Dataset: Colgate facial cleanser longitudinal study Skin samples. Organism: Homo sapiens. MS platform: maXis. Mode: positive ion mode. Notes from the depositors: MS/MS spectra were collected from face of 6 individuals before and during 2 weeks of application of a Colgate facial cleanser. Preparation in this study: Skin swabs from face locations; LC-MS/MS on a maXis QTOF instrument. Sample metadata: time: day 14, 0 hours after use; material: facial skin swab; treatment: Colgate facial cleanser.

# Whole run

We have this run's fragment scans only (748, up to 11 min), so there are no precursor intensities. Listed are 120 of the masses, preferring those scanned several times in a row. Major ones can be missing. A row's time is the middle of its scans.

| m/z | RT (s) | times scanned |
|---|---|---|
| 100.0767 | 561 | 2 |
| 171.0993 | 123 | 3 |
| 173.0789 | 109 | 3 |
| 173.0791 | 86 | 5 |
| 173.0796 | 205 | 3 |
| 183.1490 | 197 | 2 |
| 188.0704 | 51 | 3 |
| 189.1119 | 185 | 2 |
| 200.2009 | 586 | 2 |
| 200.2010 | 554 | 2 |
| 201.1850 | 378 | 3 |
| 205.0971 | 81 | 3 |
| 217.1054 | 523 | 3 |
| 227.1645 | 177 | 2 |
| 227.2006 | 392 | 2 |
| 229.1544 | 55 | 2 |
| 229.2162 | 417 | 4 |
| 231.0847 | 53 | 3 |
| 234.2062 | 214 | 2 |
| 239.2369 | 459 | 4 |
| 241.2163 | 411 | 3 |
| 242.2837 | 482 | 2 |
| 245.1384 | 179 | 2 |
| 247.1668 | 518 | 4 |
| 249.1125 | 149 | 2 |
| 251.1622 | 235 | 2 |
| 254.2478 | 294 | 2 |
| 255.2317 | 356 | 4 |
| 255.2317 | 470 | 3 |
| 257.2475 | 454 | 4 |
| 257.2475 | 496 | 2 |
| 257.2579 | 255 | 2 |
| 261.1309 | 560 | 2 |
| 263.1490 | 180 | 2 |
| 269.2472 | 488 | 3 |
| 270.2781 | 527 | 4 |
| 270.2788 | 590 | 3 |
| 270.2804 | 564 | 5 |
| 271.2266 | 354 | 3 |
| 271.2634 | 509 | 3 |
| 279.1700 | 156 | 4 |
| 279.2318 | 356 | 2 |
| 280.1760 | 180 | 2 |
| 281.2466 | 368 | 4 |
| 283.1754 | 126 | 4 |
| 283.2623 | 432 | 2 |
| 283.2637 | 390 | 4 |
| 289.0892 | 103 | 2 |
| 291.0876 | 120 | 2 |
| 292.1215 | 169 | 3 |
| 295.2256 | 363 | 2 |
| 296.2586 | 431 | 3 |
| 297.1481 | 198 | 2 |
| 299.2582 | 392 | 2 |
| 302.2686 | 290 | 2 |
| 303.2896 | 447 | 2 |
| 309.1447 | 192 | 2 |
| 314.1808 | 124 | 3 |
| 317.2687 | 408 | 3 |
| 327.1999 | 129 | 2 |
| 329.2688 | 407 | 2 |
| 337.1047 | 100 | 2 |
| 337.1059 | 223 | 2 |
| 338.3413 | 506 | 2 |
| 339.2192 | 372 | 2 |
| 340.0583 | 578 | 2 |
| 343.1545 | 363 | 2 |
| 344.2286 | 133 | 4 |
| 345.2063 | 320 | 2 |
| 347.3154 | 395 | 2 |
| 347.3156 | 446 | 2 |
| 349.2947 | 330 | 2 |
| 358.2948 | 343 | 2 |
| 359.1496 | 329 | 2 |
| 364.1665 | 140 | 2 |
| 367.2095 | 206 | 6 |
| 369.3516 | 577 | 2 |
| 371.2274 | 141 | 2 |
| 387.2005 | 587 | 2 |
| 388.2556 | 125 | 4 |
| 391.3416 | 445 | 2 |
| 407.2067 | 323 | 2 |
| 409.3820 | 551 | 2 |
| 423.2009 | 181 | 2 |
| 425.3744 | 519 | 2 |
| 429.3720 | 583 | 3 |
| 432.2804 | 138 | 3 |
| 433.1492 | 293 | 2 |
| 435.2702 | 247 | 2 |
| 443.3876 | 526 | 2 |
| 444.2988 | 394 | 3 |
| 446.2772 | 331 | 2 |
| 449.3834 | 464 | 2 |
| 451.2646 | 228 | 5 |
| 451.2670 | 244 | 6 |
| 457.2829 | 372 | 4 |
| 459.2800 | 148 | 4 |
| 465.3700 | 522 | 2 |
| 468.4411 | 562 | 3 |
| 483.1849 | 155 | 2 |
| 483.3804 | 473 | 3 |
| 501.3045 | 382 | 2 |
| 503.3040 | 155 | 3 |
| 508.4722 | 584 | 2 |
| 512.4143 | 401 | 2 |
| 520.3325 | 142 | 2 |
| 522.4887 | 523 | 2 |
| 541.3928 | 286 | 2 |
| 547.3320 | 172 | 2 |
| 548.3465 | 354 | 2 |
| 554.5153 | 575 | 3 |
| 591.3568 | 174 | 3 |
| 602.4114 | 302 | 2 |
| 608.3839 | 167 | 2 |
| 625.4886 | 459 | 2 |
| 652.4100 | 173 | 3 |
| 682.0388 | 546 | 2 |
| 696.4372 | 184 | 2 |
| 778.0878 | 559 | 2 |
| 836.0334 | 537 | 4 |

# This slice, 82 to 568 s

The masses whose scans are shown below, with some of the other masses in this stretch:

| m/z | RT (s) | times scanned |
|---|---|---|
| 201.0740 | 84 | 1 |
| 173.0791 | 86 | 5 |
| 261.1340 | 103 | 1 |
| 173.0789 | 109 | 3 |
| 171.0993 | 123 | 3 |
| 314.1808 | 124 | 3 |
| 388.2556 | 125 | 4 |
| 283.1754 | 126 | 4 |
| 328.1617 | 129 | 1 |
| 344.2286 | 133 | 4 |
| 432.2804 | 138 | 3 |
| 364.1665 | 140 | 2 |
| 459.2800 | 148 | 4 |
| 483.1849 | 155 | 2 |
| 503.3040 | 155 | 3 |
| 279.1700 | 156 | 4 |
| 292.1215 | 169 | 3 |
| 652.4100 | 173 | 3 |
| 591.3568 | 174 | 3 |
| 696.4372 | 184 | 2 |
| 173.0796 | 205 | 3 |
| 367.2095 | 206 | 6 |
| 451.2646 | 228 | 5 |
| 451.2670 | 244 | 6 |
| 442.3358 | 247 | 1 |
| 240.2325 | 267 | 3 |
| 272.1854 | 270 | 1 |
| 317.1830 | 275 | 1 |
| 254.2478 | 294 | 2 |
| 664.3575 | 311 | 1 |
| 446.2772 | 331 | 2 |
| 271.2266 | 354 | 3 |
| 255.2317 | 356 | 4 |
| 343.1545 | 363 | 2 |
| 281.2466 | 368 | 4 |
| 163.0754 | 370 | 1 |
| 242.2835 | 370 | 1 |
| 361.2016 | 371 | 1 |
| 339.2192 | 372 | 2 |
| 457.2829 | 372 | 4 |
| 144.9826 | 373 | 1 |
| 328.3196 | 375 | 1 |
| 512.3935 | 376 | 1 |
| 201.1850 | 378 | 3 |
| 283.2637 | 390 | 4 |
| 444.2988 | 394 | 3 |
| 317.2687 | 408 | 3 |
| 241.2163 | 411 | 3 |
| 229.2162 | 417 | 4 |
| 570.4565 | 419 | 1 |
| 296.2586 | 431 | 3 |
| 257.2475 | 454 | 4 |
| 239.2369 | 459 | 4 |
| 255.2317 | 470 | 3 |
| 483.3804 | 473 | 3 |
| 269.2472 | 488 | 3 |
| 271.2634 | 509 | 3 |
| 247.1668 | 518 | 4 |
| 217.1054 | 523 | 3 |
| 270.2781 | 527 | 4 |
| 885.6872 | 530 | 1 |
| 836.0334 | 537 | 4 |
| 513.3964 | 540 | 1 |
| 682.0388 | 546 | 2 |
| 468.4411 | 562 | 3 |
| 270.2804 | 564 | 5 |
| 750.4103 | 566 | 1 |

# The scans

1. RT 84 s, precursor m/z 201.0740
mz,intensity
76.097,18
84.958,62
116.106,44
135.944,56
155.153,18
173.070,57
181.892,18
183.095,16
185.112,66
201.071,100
Ion formula probably C9H13O5+. A better scan would help confirm this.

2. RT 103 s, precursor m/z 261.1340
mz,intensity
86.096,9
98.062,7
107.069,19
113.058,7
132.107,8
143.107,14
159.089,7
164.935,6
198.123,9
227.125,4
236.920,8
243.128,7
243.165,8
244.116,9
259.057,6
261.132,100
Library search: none. Tentative formulas, best first: C13H17N4O2+, score 0.25. Fragments with one fitting formula: 143.107 C8H15O2+, 107.069 C4H11O3+, 86.096 C5H12N+. Possible markers: 86.096 (leucine or isoleucine immonium).

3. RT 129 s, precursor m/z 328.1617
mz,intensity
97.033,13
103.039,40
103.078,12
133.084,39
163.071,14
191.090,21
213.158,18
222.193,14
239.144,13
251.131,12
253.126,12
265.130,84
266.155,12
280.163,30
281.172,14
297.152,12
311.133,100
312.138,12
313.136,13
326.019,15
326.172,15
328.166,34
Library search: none. No confident formula.

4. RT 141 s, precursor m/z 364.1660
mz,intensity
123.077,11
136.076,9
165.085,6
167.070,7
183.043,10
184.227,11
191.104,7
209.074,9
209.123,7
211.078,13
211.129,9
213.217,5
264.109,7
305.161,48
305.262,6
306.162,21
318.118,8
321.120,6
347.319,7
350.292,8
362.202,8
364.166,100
Ion formula probably C21H22N3O3+. A better scan would help confirm this.

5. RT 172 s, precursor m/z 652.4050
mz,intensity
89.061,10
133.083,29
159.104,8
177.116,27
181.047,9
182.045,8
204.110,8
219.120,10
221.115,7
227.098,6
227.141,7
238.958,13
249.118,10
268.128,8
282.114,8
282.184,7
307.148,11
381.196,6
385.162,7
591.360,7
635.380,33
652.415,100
The ion is C28H62NO15+. A better scan would help confirm this. Estimated probability 0.92.
Peak assignments: 89.061: C4H9O2+; 182.045: C8H8NO4+; 227.141: C16H19O+; 282.114: C17H16NO3+; 282.184: C19H24NO+; 307.148: C24H19+; 591.360: C26H55O14+; 635.380: C28H59O15+; 652.415: C28H62NO15+ precursor

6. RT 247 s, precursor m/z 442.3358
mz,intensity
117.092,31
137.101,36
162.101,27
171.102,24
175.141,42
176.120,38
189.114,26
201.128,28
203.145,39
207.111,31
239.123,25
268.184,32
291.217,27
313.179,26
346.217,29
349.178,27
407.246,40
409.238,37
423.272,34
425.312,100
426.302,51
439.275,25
Ion formula probably C21H48NO8+. Another ion of the same compound would help confirm this. Some main peaks are unassigned, so the spectrum may be mixed.

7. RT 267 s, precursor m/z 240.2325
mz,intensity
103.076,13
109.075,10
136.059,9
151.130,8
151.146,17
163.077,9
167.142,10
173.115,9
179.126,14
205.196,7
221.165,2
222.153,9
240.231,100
Ion formula probably C15H30NO+. A better scan would help confirm this.

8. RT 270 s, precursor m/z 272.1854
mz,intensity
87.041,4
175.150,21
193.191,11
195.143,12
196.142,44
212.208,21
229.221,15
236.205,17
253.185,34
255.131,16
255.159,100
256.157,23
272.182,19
The ion is C14H26NO4+. A better scan would help confirm this.

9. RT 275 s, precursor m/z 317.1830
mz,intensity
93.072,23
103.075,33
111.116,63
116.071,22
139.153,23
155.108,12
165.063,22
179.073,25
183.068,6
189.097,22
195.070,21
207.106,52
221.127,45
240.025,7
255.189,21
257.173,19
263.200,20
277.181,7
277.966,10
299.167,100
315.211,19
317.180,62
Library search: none. No confident formula. Fragments with one fitting formula: 116.071 C5H10NO2+, 111.116 C8H15+.

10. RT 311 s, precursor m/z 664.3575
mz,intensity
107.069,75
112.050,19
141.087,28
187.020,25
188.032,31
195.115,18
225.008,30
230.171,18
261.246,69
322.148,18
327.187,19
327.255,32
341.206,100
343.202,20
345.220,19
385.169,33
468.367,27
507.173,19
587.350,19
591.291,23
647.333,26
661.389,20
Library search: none. No confident formula. Neutral losses: NH3 to 647.333. Fragments with one fitting formula: 107.069 C4H11O3+.

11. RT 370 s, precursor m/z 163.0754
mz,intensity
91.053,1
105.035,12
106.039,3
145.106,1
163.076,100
Ion formula probably C10H11O2+. A better scan would help confirm this.

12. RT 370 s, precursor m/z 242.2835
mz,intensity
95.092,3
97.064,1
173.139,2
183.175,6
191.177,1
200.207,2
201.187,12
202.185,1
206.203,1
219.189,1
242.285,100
Ion formula probably C16H36N+.

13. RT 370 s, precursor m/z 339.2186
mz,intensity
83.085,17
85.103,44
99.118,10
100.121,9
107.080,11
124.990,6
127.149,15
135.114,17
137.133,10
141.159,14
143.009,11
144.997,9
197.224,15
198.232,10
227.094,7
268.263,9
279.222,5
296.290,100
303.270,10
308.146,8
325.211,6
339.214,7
Ion formula probably C16H35O5S+. A better scan would help confirm this. Some main peaks are unassigned, so the spectrum may be mixed.

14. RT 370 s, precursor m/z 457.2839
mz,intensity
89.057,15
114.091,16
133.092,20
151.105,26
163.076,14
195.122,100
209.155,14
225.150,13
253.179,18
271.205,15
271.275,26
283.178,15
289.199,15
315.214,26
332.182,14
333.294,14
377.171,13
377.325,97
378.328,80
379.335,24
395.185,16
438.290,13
Ion formula probably C21H45O8S+. A better scan would help confirm this. Some main peaks are unassigned, so the spectrum may be mixed.

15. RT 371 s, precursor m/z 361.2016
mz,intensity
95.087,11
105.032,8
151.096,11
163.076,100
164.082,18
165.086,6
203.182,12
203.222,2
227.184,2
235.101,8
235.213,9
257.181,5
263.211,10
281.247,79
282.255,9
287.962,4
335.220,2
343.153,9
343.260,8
Ion formula probably C16H34NaO5S+. Another ion of the same compound would help confirm this.

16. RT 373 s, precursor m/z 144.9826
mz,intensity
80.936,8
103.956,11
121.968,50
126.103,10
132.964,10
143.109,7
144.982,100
Ion formula probably C5H2N2NaS+.

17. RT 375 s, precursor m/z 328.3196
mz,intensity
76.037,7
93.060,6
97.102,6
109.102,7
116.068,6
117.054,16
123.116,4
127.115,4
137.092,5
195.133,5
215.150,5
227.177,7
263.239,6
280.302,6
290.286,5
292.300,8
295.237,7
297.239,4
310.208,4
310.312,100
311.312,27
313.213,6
C20H42NO2+; most likely C20H41NO2 as [M+H]+. No structure assigned. Estimated probability 0.78.
Peak assignments: 97.102: C7H13+; 109.102: C8H13+; 292.300: C20H38N+; 310.312: C20H40NO+

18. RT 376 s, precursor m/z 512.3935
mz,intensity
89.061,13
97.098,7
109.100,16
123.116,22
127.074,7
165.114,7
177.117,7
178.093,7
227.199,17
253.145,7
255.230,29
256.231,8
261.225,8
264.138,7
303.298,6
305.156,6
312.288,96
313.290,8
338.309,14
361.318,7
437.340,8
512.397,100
Ion formula probably C29H54NO6+. Estimated probability 0.72.
Peak assignments: 123.116: C9H15+; 127.074: C7H11O2+; 227.199: C14H27O2+; 255.230: C16H31O2+; 312.288: C19H38NO2+; 512.397: C29H54NO6+ precursor

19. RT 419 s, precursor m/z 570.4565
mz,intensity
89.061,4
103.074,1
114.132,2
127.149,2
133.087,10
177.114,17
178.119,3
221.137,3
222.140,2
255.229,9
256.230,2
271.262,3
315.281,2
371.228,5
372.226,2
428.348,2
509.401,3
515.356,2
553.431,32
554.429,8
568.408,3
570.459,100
The ion is C29H64NO9+. Estimated probability 0.95. Likely class: Organooxygen compounds. A better scan would help confirm this.
Peak assignments: 103.074: C5H11O2+; 133.087: C6H13O3+; 221.137: C10H21O5+; 255.229: C16H31O2+; 271.262: C17H35O2+; 371.228: C16H35O9+; 509.401: C27H57O8+; 553.431: C29H61O9+; 554.429: C28H60NO9+

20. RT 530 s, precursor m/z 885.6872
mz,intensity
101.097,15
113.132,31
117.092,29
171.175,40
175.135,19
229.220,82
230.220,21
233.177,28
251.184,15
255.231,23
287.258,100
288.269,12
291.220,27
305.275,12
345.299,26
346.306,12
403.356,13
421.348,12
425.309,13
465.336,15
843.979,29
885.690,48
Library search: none. No confident formula. Fragments with one fitting formula: 171.175 C11H23O+, 117.092 C6H13O2+, 113.132 C8H17+, 101.097 C6H13O+.

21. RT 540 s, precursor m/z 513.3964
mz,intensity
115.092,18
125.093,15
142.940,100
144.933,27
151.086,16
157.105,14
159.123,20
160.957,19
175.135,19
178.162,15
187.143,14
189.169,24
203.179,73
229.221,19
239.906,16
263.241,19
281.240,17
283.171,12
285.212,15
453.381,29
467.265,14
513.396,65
The ion is C33H53O4+. A better scan would help confirm this. Some main peaks are unassigned, so the spectrum may be mixed.

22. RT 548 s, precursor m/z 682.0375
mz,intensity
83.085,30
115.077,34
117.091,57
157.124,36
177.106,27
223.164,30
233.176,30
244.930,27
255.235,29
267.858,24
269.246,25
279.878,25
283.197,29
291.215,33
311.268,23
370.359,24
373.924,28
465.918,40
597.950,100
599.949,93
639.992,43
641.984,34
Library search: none. No confident formula. Neutral losses: C3H6 to 639.992. Fragments with one fitting formula: 83.085 C6H11+.

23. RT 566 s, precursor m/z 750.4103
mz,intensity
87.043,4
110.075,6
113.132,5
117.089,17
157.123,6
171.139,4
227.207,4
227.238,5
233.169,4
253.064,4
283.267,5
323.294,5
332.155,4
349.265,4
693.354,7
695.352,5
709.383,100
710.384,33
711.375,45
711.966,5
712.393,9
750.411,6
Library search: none. No confident formula. Fragments with one fitting formula: 157.123 C9H17O2+, 113.132 C8H17+.

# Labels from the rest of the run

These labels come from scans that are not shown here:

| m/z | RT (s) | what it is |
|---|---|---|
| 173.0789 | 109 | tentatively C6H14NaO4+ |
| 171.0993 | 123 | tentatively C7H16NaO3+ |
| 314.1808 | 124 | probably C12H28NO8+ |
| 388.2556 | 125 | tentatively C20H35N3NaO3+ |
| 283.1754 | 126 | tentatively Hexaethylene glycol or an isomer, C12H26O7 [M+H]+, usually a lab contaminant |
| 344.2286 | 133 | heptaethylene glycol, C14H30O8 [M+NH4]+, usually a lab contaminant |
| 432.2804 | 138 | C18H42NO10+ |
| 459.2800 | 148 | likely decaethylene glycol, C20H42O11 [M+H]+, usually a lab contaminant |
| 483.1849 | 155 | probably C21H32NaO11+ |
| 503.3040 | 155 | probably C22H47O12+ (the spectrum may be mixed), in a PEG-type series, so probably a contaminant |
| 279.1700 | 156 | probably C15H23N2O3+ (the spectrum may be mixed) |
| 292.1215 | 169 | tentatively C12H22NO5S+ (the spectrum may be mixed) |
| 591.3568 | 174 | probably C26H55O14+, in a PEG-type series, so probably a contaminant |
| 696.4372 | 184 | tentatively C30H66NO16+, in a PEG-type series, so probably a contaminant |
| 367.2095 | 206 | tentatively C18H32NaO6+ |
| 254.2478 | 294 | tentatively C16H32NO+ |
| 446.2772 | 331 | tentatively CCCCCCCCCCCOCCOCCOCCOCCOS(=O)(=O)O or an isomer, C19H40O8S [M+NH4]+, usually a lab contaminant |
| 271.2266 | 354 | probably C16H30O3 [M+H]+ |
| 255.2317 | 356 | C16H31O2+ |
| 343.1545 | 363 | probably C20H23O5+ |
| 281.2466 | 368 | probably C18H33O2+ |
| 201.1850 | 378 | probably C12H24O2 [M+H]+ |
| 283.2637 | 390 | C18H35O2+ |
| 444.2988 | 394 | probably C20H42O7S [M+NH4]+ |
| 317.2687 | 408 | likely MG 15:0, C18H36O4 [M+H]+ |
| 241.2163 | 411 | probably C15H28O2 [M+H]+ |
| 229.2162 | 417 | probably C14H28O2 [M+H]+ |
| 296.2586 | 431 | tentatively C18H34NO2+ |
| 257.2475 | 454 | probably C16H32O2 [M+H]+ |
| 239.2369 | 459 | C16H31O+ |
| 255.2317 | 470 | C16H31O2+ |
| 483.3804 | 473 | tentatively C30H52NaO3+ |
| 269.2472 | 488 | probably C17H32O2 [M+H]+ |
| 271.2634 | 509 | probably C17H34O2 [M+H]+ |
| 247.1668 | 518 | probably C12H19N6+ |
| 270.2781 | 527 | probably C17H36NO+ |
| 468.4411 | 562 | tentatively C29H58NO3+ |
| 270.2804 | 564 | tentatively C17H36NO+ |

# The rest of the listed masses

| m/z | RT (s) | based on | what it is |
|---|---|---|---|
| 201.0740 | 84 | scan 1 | tentatively C9H13O5+ |
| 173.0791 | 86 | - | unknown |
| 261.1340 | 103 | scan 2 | unknown |
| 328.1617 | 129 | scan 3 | unknown |
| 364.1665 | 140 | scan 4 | tentatively C21H22N3O3+ |
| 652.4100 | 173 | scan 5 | probably C28H62NO15+, in a PEG-type series, so probably a contaminant |
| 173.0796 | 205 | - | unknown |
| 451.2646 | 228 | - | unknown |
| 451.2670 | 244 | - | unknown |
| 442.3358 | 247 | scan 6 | tentatively C21H48NO8+ (the spectrum may be mixed) |
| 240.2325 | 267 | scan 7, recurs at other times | tentatively C15H30NO+ (perhaps background, or a peak's tail) |
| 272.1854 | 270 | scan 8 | probably C14H26NO4+ |
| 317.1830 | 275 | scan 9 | unknown |
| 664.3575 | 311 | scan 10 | unknown |
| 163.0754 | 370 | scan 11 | tentatively C10H11O2+ |
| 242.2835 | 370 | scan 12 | tentatively C16H36N+ |
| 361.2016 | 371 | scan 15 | tentatively C16H34NaO5S+ |
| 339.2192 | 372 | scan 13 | tentatively C16H35O5S+ (the spectrum may be mixed) |
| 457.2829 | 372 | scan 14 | tentatively C21H45O8S+ (the spectrum may be mixed) |
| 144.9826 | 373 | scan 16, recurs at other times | tentatively C5H2N2NaS+ (perhaps background, or a peak's tail) |
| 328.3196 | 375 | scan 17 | probably C20H41NO2 [M+H]+ |
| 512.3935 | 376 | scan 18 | tentatively C29H54NO6+ |
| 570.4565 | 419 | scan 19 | probably C29H64NO9+ |
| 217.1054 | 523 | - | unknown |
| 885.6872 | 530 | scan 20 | unknown |
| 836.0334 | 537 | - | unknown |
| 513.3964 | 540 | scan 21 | probably C33H53O4+ (the spectrum may be mixed) |
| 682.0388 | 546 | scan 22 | unknown |
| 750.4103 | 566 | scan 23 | unknown |